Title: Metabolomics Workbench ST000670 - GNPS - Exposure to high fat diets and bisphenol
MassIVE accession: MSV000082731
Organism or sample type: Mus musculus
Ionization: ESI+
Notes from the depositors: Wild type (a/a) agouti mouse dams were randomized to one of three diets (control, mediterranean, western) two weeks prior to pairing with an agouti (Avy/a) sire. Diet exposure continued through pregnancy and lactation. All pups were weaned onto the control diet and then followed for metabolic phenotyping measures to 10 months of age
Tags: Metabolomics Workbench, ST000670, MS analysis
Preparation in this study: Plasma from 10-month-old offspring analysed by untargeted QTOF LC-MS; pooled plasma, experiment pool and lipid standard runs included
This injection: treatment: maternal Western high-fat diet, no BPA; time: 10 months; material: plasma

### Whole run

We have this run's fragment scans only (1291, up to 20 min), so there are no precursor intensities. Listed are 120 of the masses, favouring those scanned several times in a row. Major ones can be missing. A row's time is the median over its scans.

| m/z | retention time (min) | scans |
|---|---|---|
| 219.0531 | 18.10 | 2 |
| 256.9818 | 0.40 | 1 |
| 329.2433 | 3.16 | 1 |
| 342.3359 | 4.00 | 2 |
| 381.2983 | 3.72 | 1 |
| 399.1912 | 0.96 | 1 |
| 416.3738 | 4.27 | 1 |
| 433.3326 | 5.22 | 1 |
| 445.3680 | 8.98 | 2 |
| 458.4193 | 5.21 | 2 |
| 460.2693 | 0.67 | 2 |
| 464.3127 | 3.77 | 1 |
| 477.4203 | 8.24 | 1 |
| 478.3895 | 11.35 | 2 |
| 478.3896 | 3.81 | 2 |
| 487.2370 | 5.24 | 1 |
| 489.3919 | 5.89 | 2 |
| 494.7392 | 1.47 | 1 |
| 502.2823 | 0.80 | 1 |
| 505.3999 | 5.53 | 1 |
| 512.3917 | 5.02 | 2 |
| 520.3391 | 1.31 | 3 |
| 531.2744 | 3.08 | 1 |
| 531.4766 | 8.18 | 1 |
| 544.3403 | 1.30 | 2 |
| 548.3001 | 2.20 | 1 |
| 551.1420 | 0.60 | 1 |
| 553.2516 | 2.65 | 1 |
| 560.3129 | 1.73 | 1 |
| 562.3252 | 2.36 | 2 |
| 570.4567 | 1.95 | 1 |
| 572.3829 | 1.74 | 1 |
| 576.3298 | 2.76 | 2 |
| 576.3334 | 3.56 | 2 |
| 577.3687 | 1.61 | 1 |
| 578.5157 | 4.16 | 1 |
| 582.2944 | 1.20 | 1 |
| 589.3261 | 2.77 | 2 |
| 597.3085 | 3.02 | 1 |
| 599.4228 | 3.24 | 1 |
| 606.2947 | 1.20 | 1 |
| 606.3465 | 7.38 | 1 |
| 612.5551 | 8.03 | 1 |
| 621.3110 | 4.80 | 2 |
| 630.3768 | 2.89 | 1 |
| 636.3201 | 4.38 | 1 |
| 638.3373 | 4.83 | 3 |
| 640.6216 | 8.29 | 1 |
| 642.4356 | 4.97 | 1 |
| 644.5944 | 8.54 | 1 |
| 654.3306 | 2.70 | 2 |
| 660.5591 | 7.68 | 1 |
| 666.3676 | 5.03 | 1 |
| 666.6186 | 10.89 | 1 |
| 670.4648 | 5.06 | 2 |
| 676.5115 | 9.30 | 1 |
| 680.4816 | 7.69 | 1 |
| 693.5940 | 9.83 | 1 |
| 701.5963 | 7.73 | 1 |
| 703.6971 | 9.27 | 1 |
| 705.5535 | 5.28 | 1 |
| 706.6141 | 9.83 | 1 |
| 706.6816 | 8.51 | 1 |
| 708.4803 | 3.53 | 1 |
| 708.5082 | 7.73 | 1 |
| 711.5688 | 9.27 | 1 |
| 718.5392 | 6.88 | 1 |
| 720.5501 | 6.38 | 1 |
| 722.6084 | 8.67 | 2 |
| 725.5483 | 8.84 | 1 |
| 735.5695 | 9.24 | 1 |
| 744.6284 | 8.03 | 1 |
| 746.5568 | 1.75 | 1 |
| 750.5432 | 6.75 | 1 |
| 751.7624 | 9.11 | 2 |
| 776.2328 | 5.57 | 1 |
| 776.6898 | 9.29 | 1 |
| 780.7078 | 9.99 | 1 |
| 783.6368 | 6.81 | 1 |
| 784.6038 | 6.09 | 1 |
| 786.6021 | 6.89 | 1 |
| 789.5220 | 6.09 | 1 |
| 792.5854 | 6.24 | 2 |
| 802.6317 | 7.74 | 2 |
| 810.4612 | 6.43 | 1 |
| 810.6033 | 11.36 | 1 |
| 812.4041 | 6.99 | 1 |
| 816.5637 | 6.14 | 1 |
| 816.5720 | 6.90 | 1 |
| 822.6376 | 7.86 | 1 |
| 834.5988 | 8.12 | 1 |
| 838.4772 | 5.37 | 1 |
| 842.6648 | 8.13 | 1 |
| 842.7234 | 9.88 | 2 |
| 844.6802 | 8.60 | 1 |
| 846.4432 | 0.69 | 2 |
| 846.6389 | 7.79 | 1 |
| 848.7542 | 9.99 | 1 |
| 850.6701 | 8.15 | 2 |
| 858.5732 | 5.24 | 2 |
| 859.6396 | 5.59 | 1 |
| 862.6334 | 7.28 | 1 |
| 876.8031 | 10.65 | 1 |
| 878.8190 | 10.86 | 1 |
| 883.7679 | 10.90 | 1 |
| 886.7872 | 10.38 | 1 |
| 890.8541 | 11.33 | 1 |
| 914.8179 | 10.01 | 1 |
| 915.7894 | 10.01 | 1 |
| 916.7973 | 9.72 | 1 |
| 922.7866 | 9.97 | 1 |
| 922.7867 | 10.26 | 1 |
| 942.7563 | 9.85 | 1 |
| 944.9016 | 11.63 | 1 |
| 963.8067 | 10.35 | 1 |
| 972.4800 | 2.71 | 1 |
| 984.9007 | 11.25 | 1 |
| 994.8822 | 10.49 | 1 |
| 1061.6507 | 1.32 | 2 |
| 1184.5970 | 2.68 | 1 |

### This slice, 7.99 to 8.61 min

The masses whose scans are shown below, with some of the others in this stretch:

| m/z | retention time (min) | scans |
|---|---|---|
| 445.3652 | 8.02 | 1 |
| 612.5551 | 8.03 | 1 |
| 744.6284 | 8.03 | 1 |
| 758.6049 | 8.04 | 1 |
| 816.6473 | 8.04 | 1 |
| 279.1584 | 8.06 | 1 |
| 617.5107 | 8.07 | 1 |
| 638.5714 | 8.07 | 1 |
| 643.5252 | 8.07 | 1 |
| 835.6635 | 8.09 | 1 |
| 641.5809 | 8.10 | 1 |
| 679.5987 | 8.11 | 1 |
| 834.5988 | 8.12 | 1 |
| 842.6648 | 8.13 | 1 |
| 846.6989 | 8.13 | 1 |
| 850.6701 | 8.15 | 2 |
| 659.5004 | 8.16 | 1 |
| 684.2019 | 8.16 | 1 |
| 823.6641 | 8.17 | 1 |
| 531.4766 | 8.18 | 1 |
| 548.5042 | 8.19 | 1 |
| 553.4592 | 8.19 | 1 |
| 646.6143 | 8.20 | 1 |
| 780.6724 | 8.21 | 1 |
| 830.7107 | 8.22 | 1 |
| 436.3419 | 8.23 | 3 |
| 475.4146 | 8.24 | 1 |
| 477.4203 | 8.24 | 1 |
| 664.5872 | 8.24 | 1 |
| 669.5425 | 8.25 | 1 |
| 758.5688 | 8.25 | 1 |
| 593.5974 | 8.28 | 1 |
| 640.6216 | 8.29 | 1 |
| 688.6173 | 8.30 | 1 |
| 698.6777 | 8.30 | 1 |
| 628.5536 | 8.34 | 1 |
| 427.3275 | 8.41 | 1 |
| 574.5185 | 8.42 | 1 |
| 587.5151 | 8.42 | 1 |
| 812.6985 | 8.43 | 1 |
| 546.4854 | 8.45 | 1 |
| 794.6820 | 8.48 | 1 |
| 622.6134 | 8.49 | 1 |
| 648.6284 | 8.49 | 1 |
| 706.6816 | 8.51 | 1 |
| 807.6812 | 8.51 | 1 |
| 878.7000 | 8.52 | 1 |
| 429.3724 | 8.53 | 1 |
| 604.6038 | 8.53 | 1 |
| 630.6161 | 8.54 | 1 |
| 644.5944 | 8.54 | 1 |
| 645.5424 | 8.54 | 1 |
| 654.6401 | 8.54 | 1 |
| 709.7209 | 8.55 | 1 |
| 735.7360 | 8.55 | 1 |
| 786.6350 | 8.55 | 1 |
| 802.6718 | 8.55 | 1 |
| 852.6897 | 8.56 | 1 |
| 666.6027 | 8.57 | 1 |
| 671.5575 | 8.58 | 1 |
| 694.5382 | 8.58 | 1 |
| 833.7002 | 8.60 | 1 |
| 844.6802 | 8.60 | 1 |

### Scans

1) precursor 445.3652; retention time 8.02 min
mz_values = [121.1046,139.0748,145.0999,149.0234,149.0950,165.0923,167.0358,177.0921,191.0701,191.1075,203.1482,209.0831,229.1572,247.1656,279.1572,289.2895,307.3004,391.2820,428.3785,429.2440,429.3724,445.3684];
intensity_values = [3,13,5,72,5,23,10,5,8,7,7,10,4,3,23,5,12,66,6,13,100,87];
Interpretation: Best ion formula, uncertain: C29H49O3+. This scan alone may not settle the call.

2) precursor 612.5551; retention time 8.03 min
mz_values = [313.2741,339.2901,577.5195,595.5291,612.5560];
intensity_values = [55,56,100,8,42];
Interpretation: Peaks explained: 577.5195 C37H69O4+, 339.2901 C21H39O3+. diacylglycerol; DG 16:0_18:1; C37H70O5; [M+NH4]+.

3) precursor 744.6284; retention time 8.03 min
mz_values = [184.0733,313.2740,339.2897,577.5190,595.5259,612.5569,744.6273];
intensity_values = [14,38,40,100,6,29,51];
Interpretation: Formula candidates: C43H87NO6P+, score 0.63. Assuming C43H87NO6P+: fragment formulas: 339.2897 C21H39O3+, 313.2740 C19H37O3+. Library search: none.

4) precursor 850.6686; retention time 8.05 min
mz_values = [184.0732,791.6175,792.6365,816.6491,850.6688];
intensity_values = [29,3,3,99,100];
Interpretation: Best ion formula, uncertain: C50H93NO7P+. This scan alone may not settle the call.

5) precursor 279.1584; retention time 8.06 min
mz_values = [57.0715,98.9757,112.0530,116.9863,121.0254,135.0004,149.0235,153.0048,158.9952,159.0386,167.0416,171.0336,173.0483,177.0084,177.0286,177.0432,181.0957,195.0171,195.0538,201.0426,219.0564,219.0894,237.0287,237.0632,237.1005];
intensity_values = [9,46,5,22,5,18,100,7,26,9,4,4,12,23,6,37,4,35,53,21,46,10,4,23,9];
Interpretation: Likely formula C16H22O4 ([M+H]+, ion C16H23O4+). Much of the strong signal is not assigned to this ion.

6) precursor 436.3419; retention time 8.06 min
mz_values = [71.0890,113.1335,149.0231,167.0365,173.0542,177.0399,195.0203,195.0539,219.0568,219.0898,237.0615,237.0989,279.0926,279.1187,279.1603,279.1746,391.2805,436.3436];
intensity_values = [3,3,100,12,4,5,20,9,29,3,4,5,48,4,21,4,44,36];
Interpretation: The ion is C26H46NO4+. This scan alone may not settle the call.

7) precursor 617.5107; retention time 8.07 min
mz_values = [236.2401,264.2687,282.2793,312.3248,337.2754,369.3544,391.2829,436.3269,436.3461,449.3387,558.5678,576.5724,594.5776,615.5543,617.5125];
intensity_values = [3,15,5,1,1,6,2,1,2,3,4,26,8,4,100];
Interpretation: Appears at about the same time as scan 2, and the two masses fit one molecule, C37H70O5, as [M+NH4]+ there and [M+Na]+ here. The ion is then C37H70NaO5+.

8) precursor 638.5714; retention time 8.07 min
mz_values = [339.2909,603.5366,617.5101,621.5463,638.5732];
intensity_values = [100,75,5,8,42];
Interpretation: Assigned ions: 621.5463 C39H73O5+, 603.5366 C39H71O4+, 339.2909 C21H39O3+. diacylglycerol; DG 18:1_18:1; C39H72O5; [M+NH4]+.

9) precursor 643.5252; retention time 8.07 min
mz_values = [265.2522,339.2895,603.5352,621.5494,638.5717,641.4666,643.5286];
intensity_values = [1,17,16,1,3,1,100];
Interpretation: Elutes with scan 8, and together they fit one molecule, C39H72O5, as [M+NH4]+ there and [M+Na]+ here. That would make the ion C39H72NaO5+.

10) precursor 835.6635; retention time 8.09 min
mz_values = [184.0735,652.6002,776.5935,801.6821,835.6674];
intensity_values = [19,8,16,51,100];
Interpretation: Best ion formula, uncertain: C47H93N2NaO6P+. This scan alone may not settle the call.

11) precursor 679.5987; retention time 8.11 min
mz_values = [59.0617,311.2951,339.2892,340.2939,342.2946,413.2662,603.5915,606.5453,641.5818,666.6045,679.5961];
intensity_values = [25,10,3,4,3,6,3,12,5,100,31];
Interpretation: Likely inorganic or metal-containing ion.

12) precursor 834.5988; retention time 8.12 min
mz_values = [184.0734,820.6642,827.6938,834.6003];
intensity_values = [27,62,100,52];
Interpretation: Best ion formula, uncertain: C48H85NO8P+. This scan alone may not settle the call. Much of the strong signal is not assigned to this ion.

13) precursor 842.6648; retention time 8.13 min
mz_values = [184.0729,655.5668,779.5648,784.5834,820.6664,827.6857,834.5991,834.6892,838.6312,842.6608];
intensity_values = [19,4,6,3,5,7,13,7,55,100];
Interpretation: Assigned product ions: 784.5834 C44H83NO8P+, 184.0729 C5H15NO4P+. Best ion formula, uncertain: C48H93NO8P+.

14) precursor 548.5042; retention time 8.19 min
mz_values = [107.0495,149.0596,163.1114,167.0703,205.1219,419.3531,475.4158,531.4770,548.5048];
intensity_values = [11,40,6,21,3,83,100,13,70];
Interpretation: Losses from the precursor: NH3 to 531.4770. Assigned ions: 475.4158 C31H55O3+, 419.3531 C27H47O3+, 167.0703 C9H11O3+, 149.0596 C9H9O2+. [M+NH4]+ of C35H62O3; probably Irganox 1076, CCCCCCCCCCCCCCCCCCOC(=O)CCc1cc(C(C)(C)C)c(O)c(C(C)(C)C)c1 or a near isomer. Class: Fatty Acyls.

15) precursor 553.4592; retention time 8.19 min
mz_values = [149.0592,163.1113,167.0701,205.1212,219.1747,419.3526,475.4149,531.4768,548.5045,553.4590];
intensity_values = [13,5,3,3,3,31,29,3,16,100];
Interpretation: Elutes with scan 14, and together they fit one molecule, C35H62O3, as [M+NH4]+ there and [M+Na]+ here. [M+Na]+ of C35H62O3; probably Irganox 1076, CCCCCCCCCCCCCCCCCCOC(=O)CCc1cc(C(C)(C)C)c(O)c(C(C)(C)C)c1 or a near isomer. Class: Fatty Acyls. Another ion of the same compound would help confirm this.

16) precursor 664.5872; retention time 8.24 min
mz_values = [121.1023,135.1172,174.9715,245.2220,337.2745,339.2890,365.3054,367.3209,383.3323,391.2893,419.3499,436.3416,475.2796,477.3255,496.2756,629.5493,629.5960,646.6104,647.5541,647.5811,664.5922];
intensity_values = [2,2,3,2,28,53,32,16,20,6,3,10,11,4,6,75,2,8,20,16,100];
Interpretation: Assigned ions: 629.5493 C41H73O4+, 339.2890 C21H39O3+. Lipid: DG 38:3 (C41H74O5, [M+NH4]+).

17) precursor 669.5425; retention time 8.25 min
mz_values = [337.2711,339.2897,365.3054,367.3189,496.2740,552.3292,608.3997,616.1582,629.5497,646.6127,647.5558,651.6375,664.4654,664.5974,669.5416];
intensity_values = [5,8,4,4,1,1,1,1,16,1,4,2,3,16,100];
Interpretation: Elutes with scan 16, and the two masses fit one molecule, C41H74O5, as [M+NH4]+ there and [M+Na]+ here. The ion is then C41H74NaO5+.

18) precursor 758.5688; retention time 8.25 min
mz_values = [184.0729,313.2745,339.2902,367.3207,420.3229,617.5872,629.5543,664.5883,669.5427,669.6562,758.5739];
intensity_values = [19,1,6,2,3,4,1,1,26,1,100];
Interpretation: Peaks explained: 669.5427 C36H78O8P+, 617.5872 C41H77O3+, 339.2902 C21H39O3+, 184.0729 C5H15NO4P+. PC 34:2, C42H80NO8P, [M+H]+; phosphatidylcholine by its class-specific fragments.

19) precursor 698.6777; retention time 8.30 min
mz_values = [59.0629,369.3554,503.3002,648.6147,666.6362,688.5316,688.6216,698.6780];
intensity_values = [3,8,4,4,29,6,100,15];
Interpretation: Likely inorganic or metal-containing ion.

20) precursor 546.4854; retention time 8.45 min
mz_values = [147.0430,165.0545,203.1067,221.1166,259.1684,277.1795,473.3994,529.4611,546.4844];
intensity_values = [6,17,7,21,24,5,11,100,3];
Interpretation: Assigned ions: 529.4611 C35H61O3+, 259.1684 C17H23O2+, 221.1166 C13H17O3+, 165.0545 C9H9O3+. Tentatively CCCCCCCCCCCCCCCCCCOC(=O)C=Cc1cc(C(C)(C)C)c(O)c(C(C)(C)C)c1 or a related isomer (C35H60O3, [M+NH4]+).

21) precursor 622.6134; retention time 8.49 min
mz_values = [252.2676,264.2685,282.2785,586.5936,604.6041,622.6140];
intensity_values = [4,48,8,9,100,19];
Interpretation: Fragments: 604.6041 C40H78NO2+, 586.5936 C40H76NO+, 282.2785 C18H36NO+, 264.2685 C18H34N+. Fragments are those of a ceramide. Mass fits Cer 18:1;O2/22:0, C40H79NO3, as [M+H]+.

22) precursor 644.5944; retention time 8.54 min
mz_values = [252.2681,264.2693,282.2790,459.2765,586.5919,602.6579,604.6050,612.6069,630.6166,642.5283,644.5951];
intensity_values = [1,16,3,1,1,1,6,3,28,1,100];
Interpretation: Elutes with scan 21, and the two masses fit one molecule, C40H79NO3, as [M+H]+ there and [M+Na]+ here. So this ion is probably C40H79NNaO3+.

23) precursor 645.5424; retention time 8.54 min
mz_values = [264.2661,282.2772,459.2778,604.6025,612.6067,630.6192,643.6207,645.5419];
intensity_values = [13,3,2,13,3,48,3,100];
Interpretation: The ion is C39H74NaO5+. Another ion of the same compound would help confirm this.

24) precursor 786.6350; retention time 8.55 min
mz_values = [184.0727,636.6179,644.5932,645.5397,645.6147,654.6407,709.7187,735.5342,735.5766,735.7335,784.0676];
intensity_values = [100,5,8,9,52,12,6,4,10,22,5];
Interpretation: Losses from the precursor: C2H8NO4P to 645.6147. Best ion formula, uncertain: C45H89NO7P+. This scan alone may not settle the call.

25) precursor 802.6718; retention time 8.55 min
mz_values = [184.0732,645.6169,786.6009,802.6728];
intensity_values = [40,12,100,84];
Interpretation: Best ion formula, uncertain: C46H93NO7P+. This scan alone may not settle the call.

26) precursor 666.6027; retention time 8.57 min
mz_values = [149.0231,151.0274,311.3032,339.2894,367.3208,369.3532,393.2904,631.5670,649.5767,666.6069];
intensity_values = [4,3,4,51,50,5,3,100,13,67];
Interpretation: Peaks explained: 649.5767 C41H77O5+, 631.5670 C41H75O4+, 367.3208 C23H43O3+, 339.2894 C21H39O3+. The fragments point to diacylglycerol: DG 18:1_20:1, C41H76O5, [M+NH4]+.

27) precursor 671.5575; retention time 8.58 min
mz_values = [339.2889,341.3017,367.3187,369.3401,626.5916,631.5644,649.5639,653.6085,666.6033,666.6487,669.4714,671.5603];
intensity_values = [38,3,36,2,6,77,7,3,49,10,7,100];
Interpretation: Elutes with scan 26, and together they fit one molecule, C41H76O5, as [M+NH4]+ there and [M+Na]+ here. So this ion is probably C41H76NaO5+.

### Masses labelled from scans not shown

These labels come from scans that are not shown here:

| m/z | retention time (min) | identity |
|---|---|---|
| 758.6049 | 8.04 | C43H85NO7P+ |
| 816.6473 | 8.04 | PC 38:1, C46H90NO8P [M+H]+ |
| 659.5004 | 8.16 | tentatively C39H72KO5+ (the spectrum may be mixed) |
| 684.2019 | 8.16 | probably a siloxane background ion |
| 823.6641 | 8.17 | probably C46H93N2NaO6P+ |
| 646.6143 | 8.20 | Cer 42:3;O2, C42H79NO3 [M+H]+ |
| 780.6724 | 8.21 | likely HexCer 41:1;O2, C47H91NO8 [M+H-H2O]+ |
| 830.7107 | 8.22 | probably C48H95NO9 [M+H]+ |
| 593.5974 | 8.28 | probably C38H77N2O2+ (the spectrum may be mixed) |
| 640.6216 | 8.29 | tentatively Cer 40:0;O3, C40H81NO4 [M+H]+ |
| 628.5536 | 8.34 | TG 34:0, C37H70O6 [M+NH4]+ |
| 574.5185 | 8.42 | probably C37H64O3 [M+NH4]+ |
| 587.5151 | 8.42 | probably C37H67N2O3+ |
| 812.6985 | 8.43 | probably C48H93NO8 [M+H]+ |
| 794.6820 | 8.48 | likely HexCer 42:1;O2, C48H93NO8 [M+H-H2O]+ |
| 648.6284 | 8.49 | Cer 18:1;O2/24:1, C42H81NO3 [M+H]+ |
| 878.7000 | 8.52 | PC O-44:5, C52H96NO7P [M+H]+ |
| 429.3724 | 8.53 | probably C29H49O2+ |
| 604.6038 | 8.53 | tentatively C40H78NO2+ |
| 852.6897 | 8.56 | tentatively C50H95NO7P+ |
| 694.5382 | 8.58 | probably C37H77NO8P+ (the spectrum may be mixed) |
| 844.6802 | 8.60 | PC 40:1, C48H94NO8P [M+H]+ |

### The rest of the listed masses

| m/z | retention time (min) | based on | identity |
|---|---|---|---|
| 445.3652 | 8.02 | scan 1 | tentatively C29H49O3+ |
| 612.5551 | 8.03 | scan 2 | DG 16:0_18:1, C37H70O5 [M+NH4]+ |
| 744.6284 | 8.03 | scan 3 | unlabelled |
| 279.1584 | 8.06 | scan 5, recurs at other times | probably C16H22O4 [M+H]+ (the spectrum may be mixed) (perhaps background, or a peak's tail) |
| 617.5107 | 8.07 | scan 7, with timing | probably [M+Na]+ of the molecule that gives 612.5551 (DG 16:0_18:1) |
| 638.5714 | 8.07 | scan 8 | DG 18:1_18:1, C39H72O5 [M+NH4]+ |
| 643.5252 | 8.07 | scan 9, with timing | probably [M+Na]+ of the molecule that gives 638.5714 (DG 18:1_18:1) |
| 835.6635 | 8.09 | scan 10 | tentatively C47H93N2NaO6P+ |
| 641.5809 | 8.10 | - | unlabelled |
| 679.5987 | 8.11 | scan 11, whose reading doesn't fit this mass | unlabelled |
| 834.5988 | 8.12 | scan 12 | tentatively C48H85NO8P+ (the spectrum may be mixed) |
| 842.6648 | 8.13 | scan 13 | tentatively C48H93NO8P+ |
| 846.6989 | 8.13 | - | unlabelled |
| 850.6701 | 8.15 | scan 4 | tentatively C50H93NO7P+ |
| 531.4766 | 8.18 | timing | probably [M+H]+ of the molecule that gives 548.5042 (likely Irganox 1076 or an isomer), usually a lab contaminant |
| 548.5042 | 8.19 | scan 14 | likely Irganox 1076 or an isomer, C35H62O3 [M+NH4]+, usually a lab contaminant |
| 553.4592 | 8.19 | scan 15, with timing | probably [M+Na]+ of the molecule that gives 548.5042 (likely Irganox 1076 or an isomer), usually a lab contaminant |
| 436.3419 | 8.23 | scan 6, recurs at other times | probably C26H46NO4+ (perhaps background, or a peak's tail) |
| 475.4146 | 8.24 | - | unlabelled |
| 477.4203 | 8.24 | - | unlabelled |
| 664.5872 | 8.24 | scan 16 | DG 38:3, C41H74O5 [M+NH4]+ |
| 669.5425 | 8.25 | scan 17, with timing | probably [M+Na]+ of the molecule that gives 664.5872 (DG 38:3) |
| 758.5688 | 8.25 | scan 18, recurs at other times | PC 34:2, C42H80NO8P [M+H]+ (perhaps background, or a peak's tail) |
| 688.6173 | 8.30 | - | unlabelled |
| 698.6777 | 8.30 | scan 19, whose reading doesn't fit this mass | unlabelled |
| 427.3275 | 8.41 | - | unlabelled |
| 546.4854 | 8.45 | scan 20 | tentatively CCCCCCCCCCCCCCCCCCOC(=O)C=Cc1cc(C(C)(C)C)c(O)c(C(C)(C)C)c1 or an isomer, C35H60O3 [M+NH4]+, usually a lab contaminant |
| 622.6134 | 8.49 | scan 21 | Cer 18:1;O2/22:0, C40H79NO3 [M+H]+ |
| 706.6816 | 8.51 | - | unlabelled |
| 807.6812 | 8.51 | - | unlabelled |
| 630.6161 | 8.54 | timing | probably [M+H-H2O]+ of the molecule that gives 648.6284 (Cer 18:1;O2/24:1) |
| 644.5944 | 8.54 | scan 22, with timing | probably [M+Na]+ of the molecule that gives 622.6134 (Cer 18:1;O2/22:0) |
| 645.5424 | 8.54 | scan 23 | probably C39H74NaO5+ |
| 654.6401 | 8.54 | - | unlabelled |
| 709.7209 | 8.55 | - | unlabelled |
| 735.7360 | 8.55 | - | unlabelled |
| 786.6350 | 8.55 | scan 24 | tentatively C45H89NO7P+ |
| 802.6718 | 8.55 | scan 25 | tentatively C46H93NO7P+ |
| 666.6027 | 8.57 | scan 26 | DG 18:1_20:1, C41H76O5 [M+NH4]+ |
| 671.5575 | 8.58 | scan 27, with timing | probably [M+Na]+ of the molecule that gives 666.6027 (DG 18:1_20:1) |
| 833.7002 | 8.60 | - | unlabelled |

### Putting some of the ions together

- At 8.03 min, 2 masses probably come from one molecule, DG 16:0_18:1 (C37H70O5): 612.5551 [M+NH4]+ and 617.5107 [M+Na]+.
- At 8.07 min, 2 masses probably come from one molecule, DG 18:1_18:1 (C39H72O5): 638.5714 [M+NH4]+ and 643.5252 [M+Na]+.
- At 8.19 min, 3 masses probably come from one molecule, likely Irganox 1076 or an isomer (C35H62O3), usually a lab contaminant: 548.5042 [M+NH4]+, 531.4766 [M+H]+ and 553.4592 [M+Na]+.
- At 8.24 min, 2 masses probably come from one molecule, DG 38:3 (C41H74O5): 664.5872 [M+NH4]+ and 669.5425 [M+Na]+.
- At 8.49 min, 2 masses probably come from one molecule, Cer 18:1;O2/22:0 (C40H79NO3): 622.6134 [M+H]+ and 644.5944 [M+Na]+.
- At 8.49 min, 2 masses probably come from one molecule, Cer 18:1;O2/24:1 (C42H81NO3): 648.6284 [M+H]+ and 630.6161 [M+H-H2O]+.
- At 8.57 min, 2 masses probably come from one molecule, DG 18:1_20:1 (C41H76O5): 666.6027 [M+NH4]+ and 671.5575 [M+Na]+.